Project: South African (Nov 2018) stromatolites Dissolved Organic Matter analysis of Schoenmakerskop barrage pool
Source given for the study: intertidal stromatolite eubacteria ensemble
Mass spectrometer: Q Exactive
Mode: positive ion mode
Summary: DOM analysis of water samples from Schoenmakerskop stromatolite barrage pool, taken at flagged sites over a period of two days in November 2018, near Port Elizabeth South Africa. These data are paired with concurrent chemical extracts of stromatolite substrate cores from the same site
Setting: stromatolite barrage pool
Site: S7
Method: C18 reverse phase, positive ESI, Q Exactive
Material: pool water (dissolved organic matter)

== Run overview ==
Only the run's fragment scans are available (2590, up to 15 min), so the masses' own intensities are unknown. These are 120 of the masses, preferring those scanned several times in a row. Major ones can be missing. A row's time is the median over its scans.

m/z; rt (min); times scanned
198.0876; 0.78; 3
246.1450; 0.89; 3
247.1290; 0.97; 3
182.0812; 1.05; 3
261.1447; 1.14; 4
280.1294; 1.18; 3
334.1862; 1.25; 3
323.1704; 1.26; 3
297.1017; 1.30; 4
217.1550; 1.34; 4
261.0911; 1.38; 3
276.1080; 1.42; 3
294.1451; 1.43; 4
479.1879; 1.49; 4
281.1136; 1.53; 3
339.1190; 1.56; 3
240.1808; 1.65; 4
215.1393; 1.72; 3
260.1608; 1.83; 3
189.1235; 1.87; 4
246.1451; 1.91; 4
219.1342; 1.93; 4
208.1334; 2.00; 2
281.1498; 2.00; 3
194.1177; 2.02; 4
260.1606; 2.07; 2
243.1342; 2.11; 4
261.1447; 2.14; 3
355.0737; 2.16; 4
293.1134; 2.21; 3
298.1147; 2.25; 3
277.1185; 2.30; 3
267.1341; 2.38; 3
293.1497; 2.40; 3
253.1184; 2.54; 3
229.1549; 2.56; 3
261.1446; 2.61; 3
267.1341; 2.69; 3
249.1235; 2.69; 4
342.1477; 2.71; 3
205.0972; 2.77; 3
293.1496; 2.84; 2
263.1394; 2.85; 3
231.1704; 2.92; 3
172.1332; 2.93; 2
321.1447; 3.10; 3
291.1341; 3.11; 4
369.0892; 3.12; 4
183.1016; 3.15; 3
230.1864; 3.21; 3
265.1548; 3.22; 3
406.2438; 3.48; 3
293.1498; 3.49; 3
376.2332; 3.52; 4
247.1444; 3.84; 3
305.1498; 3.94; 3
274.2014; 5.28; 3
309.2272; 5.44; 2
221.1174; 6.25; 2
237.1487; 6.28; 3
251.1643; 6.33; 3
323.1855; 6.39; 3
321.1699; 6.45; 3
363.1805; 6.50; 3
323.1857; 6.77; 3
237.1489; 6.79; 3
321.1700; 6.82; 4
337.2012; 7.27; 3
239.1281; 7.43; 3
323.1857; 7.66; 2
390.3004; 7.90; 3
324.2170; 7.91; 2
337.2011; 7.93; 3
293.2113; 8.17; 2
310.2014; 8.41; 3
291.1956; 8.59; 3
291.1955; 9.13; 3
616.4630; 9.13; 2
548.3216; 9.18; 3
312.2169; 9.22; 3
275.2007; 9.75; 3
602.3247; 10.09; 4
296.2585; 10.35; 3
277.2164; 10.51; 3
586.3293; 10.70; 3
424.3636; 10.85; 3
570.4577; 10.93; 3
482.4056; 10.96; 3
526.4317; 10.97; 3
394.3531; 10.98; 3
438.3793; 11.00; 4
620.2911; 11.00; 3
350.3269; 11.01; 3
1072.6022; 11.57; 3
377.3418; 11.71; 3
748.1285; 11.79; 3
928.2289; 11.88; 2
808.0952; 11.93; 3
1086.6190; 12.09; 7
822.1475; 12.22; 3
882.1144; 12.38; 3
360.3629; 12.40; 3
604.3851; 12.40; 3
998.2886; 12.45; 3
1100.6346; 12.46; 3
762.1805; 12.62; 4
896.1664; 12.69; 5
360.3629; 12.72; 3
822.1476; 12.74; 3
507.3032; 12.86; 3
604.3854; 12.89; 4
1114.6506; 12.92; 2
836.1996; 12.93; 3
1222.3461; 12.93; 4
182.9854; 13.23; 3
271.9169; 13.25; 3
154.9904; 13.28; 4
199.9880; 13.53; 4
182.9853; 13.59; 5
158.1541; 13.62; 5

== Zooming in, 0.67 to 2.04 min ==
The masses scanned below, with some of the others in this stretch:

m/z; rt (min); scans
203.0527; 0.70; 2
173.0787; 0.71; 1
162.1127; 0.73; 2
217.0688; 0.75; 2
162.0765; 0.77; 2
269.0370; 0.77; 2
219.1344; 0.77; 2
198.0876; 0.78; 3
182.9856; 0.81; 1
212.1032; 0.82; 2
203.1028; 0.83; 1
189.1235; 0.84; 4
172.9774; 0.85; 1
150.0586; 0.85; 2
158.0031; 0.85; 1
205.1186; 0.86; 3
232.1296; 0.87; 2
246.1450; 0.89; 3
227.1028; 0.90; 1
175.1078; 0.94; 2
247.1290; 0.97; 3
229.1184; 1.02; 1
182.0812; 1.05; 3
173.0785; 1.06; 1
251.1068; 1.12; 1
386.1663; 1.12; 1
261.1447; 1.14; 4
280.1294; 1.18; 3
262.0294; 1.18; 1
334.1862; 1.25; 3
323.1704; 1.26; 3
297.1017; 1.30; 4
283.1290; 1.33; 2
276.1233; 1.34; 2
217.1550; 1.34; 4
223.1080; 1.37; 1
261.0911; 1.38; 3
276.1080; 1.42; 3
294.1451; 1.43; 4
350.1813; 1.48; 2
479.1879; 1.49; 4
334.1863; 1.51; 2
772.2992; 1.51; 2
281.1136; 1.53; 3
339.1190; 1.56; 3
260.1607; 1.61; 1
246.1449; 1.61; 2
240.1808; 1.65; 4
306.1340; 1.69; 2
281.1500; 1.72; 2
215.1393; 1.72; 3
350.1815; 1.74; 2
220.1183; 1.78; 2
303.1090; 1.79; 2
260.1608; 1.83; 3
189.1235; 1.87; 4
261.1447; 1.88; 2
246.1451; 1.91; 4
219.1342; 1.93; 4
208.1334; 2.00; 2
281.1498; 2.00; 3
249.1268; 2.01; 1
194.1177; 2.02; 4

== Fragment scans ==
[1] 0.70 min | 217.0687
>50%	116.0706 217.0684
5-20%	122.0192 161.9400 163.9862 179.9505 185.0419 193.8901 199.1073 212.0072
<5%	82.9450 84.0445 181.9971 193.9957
Reads as inorganic or metal-containing ion. A better scan would help confirm this.

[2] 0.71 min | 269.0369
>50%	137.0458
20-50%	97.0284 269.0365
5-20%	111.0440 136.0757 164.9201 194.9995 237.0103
Neutral losses: CH4O to 237.0103. Formula: undetermined. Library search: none.

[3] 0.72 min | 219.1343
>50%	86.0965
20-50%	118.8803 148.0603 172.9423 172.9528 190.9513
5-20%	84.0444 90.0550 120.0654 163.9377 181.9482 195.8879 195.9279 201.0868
C9H19N2O4+; most likely C9H18N2O4 as [M+H]+. No structure assigned.

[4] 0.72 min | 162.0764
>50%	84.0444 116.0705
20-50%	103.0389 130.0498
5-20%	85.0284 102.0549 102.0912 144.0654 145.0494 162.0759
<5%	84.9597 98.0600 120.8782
Likely Glutamic acid gamma methyl ester, COC(=O)CCC(N)C(=O)O (C6H11NO4, [M+H]+).
Ranked candidates for C6H11NO4 [M+H]+: 0.85 Glutamic acid gamma methyl ester, COC(=O)CCC(N)C(=O)O | 0.15 other
Peaks: 162.0759 C6H12NO4+ precursor | 145.0494 C6H9O4+ | 144.0654 C6H10NO3+ | 130.0498 C5H8NO3+ | 116.0705 C5H10NO2+ | 103.0389 C4H7O3+ | 102.0549 C4H8NO2+ (*CCC(N)C(=O)O) | 85.0284 C4H5O2+ | 84.0444 C4H6NO+

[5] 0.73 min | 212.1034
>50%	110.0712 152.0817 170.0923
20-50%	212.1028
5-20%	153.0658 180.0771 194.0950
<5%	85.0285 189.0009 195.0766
Likely methyl (2S)-2-acetamido-3-(1H-imidazol-5-yl)propanoate, COC(=O)C(Cc1cnc[nH]1)NC(C)=O (C9H13N3O3, [M+H]+). Class: Carboxylic acids and derivatives.
Ranked candidates for C9H13N3O3 [M+H]+: 0.71 methyl (2S)-2-acetamido-3-(1H-imidazol-5-yl)propanoate, COC(=O)C(Cc1cnc[nH]1)NC(C)=O | 0.29 other
Peaks: 212.1028 C9H14N3O3+ precursor | 195.0766 C9H11N2O3+ | 180.0771 C8H10N3O2+ | 170.0923 C7H12N3O2+ | 153.0658 C7H9N2O2+ (*C(Cc1cnc[nH]1)C(=O)OC) | 152.0817 C7H10N3O+ (*C(Cc1cnc[nH]1)NC(C)=O) | 110.0712 C5H8N3+ histidine immonium

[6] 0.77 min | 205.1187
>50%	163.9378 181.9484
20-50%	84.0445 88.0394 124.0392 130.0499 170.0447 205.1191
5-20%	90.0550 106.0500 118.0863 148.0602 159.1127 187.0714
Ion formula C8H17N2O4+; adduct and structure open. A better scan would help confirm this.

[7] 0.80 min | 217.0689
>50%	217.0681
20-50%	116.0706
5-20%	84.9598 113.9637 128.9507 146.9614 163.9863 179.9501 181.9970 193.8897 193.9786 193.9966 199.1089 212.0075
Formula: undetermined. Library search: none.

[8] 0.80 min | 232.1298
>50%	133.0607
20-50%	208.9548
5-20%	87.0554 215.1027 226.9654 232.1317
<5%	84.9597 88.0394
C9H18N3O4+; most likely C9H17N3O4 as [M+H]+. No structure assigned.
Peaks: 232.1317 C9H18N3O4+ precursor | 215.1027 C9H15N2O4+ | 133.0607 C4H9N2O3+ | 87.0554 C3H7N2O+

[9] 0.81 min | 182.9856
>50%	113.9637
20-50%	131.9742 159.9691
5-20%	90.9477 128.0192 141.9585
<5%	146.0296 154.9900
Probably not a sample metabolite as such: iron adduct ion, FeC5H7N2O2+. A better scan would help confirm this.

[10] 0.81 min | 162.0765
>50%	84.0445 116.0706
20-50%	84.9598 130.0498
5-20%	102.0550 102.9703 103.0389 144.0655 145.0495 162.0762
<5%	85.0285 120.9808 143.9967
Likely Glutamic acid gamma methyl ester, COC(=O)CCC(N)C(=O)O (C6H11NO4, [M+H]+).
Ranked candidates for C6H11NO4 [M+H]+: 0.84 Glutamic acid gamma methyl ester, COC(=O)CCC(N)C(=O)O | 0.16 other
Peaks: 162.0762 C6H12NO4+ precursor | 145.0495 C6H9O4+ | 144.0655 C6H10NO3+ | 130.0498 C5H8NO3+ | 116.0706 C5H10NO2+ | 103.0389 C4H7O3+ | 102.0550 C4H8NO2+ (*CCC(N)C(=O)O) | 85.0285 C4H5O2+ | 84.0445 C4H6NO+

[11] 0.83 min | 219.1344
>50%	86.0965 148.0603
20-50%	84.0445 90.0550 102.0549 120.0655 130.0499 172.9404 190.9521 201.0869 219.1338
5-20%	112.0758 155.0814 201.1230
C9H19N2O4+; most likely C9H18N2O4 as [M+H]+. No structure assigned. Class: Carboxylic acids and derivatives.
Ranked candidates for C9H18N2O4 [M+H]+: 0.18 valylthreonine, CC(C)C(N)C(=O)NC(C(=O)O)C(C)O | 0.82 other
Peaks: 219.1338 C9H19N2O4+ precursor | 201.1230 C9H17N2O3+ | 155.0814 C7H11N2O2+ | 148.0603 C5H10NO4+ | 130.0499 C5H8NO3+ | 120.0655 C4H10NO3+ | 112.0758 C6H10NO+ | 102.0549 C4H8NO2+ | 90.0550 C3H8NO2+ | 86.0965 C5H12N+ | 84.0445 C4H6NO+

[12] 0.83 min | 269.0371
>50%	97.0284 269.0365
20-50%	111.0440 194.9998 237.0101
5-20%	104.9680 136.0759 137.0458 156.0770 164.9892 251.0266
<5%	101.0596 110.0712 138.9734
Neutral losses: H2O to 251.0266, CH4O to 237.0101. Formula candidates: C16H10ClO2+ 0.11. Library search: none.

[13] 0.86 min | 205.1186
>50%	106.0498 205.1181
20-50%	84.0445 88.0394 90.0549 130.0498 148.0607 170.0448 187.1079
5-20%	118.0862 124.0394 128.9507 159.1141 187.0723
C8H17N2O4+; most likely C8H16N2O4 as [M+H]+. No structure assigned. Class: Carboxylic acids and derivatives.
Peaks: 205.1181 C8H17N2O4+ precursor | 187.1079 C8H15N2O3+ | 148.0607 C5H10NO4+ | 130.0498 C5H8NO3+ | 124.0394 C6H6NO2+ | 118.0862 C5H12NO2+ | 106.0498 C3H8NO3+ | 90.0549 C3H8NO2+ | 88.0394 C3H6NO2+ | 84.0445 C4H6NO+

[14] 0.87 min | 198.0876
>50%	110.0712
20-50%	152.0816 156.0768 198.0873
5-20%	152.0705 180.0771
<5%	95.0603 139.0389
C8H11N3O3, seen as [M+H]+. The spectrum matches N-Acetylhistidine, CC(=O)NC(Cc1cnc[nH]1)C(=O)O (MSI level 2).
Peaks: 198.0873 C8H12N3O3+ precursor | 180.0771 C8H10N3O2+ | 156.0768 C6H10N3O2+ | 152.0816 C7H10N3O+ | 110.0712 C5H8N3+ histidine immonium | 95.0603 C5H7N2+

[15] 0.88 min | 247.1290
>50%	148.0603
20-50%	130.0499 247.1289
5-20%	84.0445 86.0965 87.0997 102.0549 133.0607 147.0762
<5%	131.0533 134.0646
C10H19N2O5+; most likely C10H18N2O5 as [M+H]+. No structure assigned. Class: Carboxylic acids and derivatives.
Peaks: 247.1289 C10H19N2O5+ precursor | 148.0603 C5H10NO4+ | 147.0762 C5H11N2O3+ | 133.0607 C4H9N2O3+ | 130.0499 C5H8NO3+ | 102.0549 C4H8NO2+ | 86.0965 C5H12N+ | 84.0445 C4H6NO+

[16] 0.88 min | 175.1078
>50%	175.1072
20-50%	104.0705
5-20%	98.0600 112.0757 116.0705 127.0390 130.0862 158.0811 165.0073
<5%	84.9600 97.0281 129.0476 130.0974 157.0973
C7H15N2O3+; most likely C7H14N2O3 as [M+H]+. No structure assigned.
Peaks: 175.1072 C7H15N2O3+ precursor | 158.0811 C7H12NO3+ | 157.0973 C7H13N2O2+ | 130.0862 C6H12NO2+ | 116.0705 C5H10NO2+ | 112.0757 C6H10NO+ | 104.0705 C4H10NO2+ | 98.0600 C5H8NO+ | 97.0281 C5H5O2+

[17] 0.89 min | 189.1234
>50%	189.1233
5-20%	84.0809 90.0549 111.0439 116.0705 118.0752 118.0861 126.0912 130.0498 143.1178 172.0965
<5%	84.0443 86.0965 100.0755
C8H17N2O3+; most likely C8H16N2O3 as [M+H]+. No structure assigned.
Peaks: 189.1233 C8H17N2O3+ precursor | 172.0965 C8H14NO3+ | 143.1178 C7H15N2O+ | 130.0498 C5H8NO3+ | 126.0912 C7H12NO+ | 118.0861 C5H12NO2+ | 116.0705 C5H10NO2+ | 111.0439 C6H7O2+ | 100.0755 C5H10NO+ | 90.0549 C3H8NO2+ | 86.0965 C5H12N+ | 84.0809 C5H10N+ | 84.0443 C4H6NO+

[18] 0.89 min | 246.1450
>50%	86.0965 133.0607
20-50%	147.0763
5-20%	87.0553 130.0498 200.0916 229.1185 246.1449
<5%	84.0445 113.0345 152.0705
C10H20N3O4+; most likely C10H19N3O4 as [M+H]+. No structure assigned.
Ranked candidates for C10H19N3O4 [M+H]+: 0.09 leucylasparagine, CC(C)CC(N)C(=O)NC(CC(N)=O)C(=O)O | 0.04 Ile-Asn, CCC(C)C(N)C(=O)NC(CC(N)=O)C(=O)O | 0.87 other
Peaks: 246.1449 C10H20N3O4+ precursor | 229.1185 C10H17N2O4+ | 200.0916 C9H14NO4+ | 152.0705 C8H10NO2+ | 147.0763 C5H11N2O3+ | 133.0607 C4H9N2O3+ | 130.0498 C5H8NO3+ | 87.0553 C3H7N2O+ | 86.0965 C5H12N+ | 84.0445 C4H6NO+

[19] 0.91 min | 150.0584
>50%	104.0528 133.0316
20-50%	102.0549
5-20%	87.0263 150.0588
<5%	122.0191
Best structure, with high confidence: Methionine, CSCCC(N)C(=O)O (C5H11NO2S, [M+H]+).
Ranked candidates for C5H11NO2S [M+H]+: 0.91 Methionine, CSCCC(N)C(=O)O | 0.09 other
Peaks: 150.0588 C5H12NO2S+ precursor | 133.0316 C5H9O2S+ | 104.0528 C4H10NS+ | 102.0549 C4H8NO2+ | 87.0263 C4H7S+

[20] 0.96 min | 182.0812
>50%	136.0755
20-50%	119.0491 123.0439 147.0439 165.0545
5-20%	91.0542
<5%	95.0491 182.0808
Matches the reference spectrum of Tyrosine. Formula C9H11NO3, ion [M+H]+, structure C(=O)(O)C(N)Cc1ccc(O)cc1.
Peaks: 182.0808 C9H12NO3+ precursor | 165.0545 C9H9O3+ | 147.0439 C9H7O2+ | 136.0755 C8H10NO+ | 123.0439 C7H7O2+ | 119.0491 C8H7O+ | 95.0491 C6H7O+ | 91.0542 C7H7+

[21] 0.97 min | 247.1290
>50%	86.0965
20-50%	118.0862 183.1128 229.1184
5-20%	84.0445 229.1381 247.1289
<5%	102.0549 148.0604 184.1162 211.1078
C10H19N2O5+; most likely C10H18N2O5 as [M+H]+. No structure assigned.
Ranked candidates for C10H18N2O5 [M+H]+: 0.14 Ile-Asp, CCC(C)C(N)C(=O)NC(CC(=O)O)C(=O)O | 0.12 Leu-Asp, CC(C)CC(N)C(=O)NC(CC(=O)O)C(=O)O | 0.03 Asp-Ile, CCC(C)C(NC(=O)C(N)CC(=O)O)C(=O)O | 0.71 other
Peaks: 247.1289 C10H19N2O5+ precursor | 229.1184 C10H17N2O4+ | 183.1128 C9H15N2O2+ | 118.0862 C5H12NO2+ | 102.0549 C4H8NO2+ | 86.0965 C5H12N+ | 84.0445 C4H6NO+

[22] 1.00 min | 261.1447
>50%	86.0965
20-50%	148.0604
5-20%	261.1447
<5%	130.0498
[M+H]+ of C11H20N2O5; probably Leu-Glu, CC(C)CC(N)C(=O)NC(CCC(=O)O)C(=O)O or a near isomer. Class: Carboxylic acids and derivatives.
Peaks: 261.1447 C11H21N2O5+ precursor | 148.0604 C5H10NO4+ | 130.0498 C5H8NO3+ | 86.0965 C5H12N+

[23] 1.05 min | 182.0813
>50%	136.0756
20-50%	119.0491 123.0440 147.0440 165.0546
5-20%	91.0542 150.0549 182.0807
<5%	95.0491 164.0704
Tyrosine, C9H11NO3, [M+H]+, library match (level 2). SMILES c1cc(CC(N)C(=O)O)ccc1O.
Peaks: 182.0807 C9H12NO3+ precursor | 165.0546 C9H9O3+ | 147.0440 C9H7O2+ | 136.0756 C8H10NO+ | 123.0440 C7H7O2+ | 119.0491 C8H7O+ | 95.0491 C6H7O+ | 91.0542 C7H7+

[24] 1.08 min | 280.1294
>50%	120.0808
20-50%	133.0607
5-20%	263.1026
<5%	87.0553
[M+H]+ of C13H17N3O4; probably Phe-Asn, NC(=O)CC(NC(=O)C(N)Cc1ccccc1)C(=O)O or a near isomer.
Peaks: 263.1026 C13H15N2O4+ | 133.0607 C4H9N2O3+ | 120.0808 C8H10N+

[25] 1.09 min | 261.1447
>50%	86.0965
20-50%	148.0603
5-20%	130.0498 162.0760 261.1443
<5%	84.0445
Putatively Leu-Glu (C11H20N2O5, [M+H]+): CC(C)CC(N)C(=O)NC(CCC(=O)O)C(=O)O The spectrum does not separate it from Isoleucylglutamate (CCC(C)C(N)C(=O)NC(CCC(=O)O)C(=O)O).
Peaks: 261.1443 C11H21N2O5+ precursor | 162.0760 C6H12NO4+ | 148.0603 C5H10NO4+ | 130.0498 C5H8NO3+ | 86.0965 C5H12N+ | 84.0445 C4H6NO+

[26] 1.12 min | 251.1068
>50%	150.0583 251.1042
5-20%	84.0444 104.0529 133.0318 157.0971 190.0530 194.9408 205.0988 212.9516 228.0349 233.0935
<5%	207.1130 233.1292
Low-mass fragments fit 157.0971 C7H13N2O2+, 84.0444 C4H6NO+. Formula candidates: C9H19N2O4S+ 0.38. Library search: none. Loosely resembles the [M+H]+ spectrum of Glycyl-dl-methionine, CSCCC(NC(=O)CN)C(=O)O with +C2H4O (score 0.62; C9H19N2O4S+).

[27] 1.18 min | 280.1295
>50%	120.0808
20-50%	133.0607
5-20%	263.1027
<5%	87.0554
[M+H]+ of C13H17N3O4; probably Phe-Asn, NC(=O)CC(NC(=O)C(N)Cc1ccccc1)C(=O)O or a near isomer.
Peaks: 263.1027 C13H15N2O4+ | 133.0607 C4H9N2O3+ | 120.0808 C8H10N+

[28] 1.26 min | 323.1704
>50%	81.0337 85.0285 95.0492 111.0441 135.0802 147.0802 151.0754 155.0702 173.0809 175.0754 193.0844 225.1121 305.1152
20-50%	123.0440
Low-mass fragments fit 173.0809 C8H13O4+, 123.0440 C7H7O2+, 111.0441 C6H7O2+, 95.0492 C6H7O+, 85.0285 C4H5O2+, 81.0337 C5H5O+. Formula: undetermined. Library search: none.

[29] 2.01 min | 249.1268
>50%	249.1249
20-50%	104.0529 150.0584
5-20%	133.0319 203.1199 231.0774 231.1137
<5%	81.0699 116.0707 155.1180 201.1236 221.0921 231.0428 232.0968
Neutral losses: CH4S to 201.1236. Formula candidates: C10H21N2O3S+ 0.90. Top candidate: [M+H]+ of C10H20N2O3S. Under C10H21N2O3S+: fragment formulas: 201.1236 C9H17N2O3+, 155.1180 C8H15N2O+, 150.0584 C5H12NO2S+, 133.0319 C5H9O2S+, 116.0707 C5H10NO2+, 104.0529 C4H10NS+, 81.0699 C6H9+. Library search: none.

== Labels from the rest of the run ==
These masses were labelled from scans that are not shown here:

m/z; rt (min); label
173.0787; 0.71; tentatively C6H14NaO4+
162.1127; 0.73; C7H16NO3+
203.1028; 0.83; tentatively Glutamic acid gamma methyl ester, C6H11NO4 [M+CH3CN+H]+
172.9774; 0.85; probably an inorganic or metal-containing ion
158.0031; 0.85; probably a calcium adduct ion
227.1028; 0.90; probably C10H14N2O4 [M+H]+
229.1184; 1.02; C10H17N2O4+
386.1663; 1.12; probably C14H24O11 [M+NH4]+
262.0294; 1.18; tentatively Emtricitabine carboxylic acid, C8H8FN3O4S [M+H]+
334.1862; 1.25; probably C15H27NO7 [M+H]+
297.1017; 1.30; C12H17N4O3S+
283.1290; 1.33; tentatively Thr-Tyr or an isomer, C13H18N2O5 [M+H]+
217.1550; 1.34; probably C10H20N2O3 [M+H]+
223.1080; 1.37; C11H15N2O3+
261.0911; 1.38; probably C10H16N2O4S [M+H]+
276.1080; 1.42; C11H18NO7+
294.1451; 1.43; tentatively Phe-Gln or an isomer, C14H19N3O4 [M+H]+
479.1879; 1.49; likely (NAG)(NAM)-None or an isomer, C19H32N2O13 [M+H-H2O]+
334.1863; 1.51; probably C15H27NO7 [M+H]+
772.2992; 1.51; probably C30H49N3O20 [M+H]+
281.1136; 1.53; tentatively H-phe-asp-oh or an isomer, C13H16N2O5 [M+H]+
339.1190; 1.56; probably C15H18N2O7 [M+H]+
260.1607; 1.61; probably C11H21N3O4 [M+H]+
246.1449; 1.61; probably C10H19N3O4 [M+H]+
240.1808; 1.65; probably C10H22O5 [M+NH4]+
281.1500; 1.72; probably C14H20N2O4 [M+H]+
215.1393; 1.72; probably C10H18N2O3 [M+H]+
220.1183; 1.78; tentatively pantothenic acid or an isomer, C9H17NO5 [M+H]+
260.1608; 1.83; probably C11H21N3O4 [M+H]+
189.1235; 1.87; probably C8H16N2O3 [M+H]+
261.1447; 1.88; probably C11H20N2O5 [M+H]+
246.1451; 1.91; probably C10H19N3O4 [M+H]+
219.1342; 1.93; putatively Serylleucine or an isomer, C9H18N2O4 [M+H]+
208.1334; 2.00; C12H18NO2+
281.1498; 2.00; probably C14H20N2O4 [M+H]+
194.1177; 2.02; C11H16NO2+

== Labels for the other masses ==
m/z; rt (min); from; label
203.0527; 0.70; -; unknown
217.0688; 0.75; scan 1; probably an inorganic or metal-containing ion
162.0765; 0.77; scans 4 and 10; likely Glutamic acid gamma methyl ester, C6H11NO4 [M+H]+
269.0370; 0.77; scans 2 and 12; unknown
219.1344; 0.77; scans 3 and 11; probably C9H18N2O4 [M+H]+
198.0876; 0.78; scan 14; putatively N-Acetylhistidine, C8H11N3O3 [M+H]+
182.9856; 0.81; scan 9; probably an iron adduct ion
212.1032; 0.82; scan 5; likely methyl (2S)-2-acetamido-3-(1H-imidazol-5-yl)propanoate, C9H13N3O3 [M+H]+
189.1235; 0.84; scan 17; probably C8H16N2O3 [M+H]+
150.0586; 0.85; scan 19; Methionine, C5H11NO2S [M+H]+
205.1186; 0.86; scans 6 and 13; probably C8H16N2O4 [M+H]+
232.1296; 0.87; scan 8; probably C9H17N3O4 [M+H]+
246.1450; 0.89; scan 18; probably C10H19N3O4 [M+H]+
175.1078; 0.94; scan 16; probably C7H14N2O3 [M+H]+
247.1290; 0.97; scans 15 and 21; probably C10H18N2O5 [M+H]+
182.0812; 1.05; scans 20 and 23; putatively Tyrosine, C9H11NO3 [M+H]+
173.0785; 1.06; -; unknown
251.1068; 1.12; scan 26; unknown
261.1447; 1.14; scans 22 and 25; likely Leu-Glu or an isomer, C11H20N2O5 [M+H]+
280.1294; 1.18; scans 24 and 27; likely Phe-Asn or an isomer, C13H17N3O4 [M+H]+
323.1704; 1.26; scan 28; unknown
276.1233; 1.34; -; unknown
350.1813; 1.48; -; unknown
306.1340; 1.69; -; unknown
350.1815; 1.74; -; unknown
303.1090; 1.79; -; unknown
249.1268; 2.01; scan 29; unknown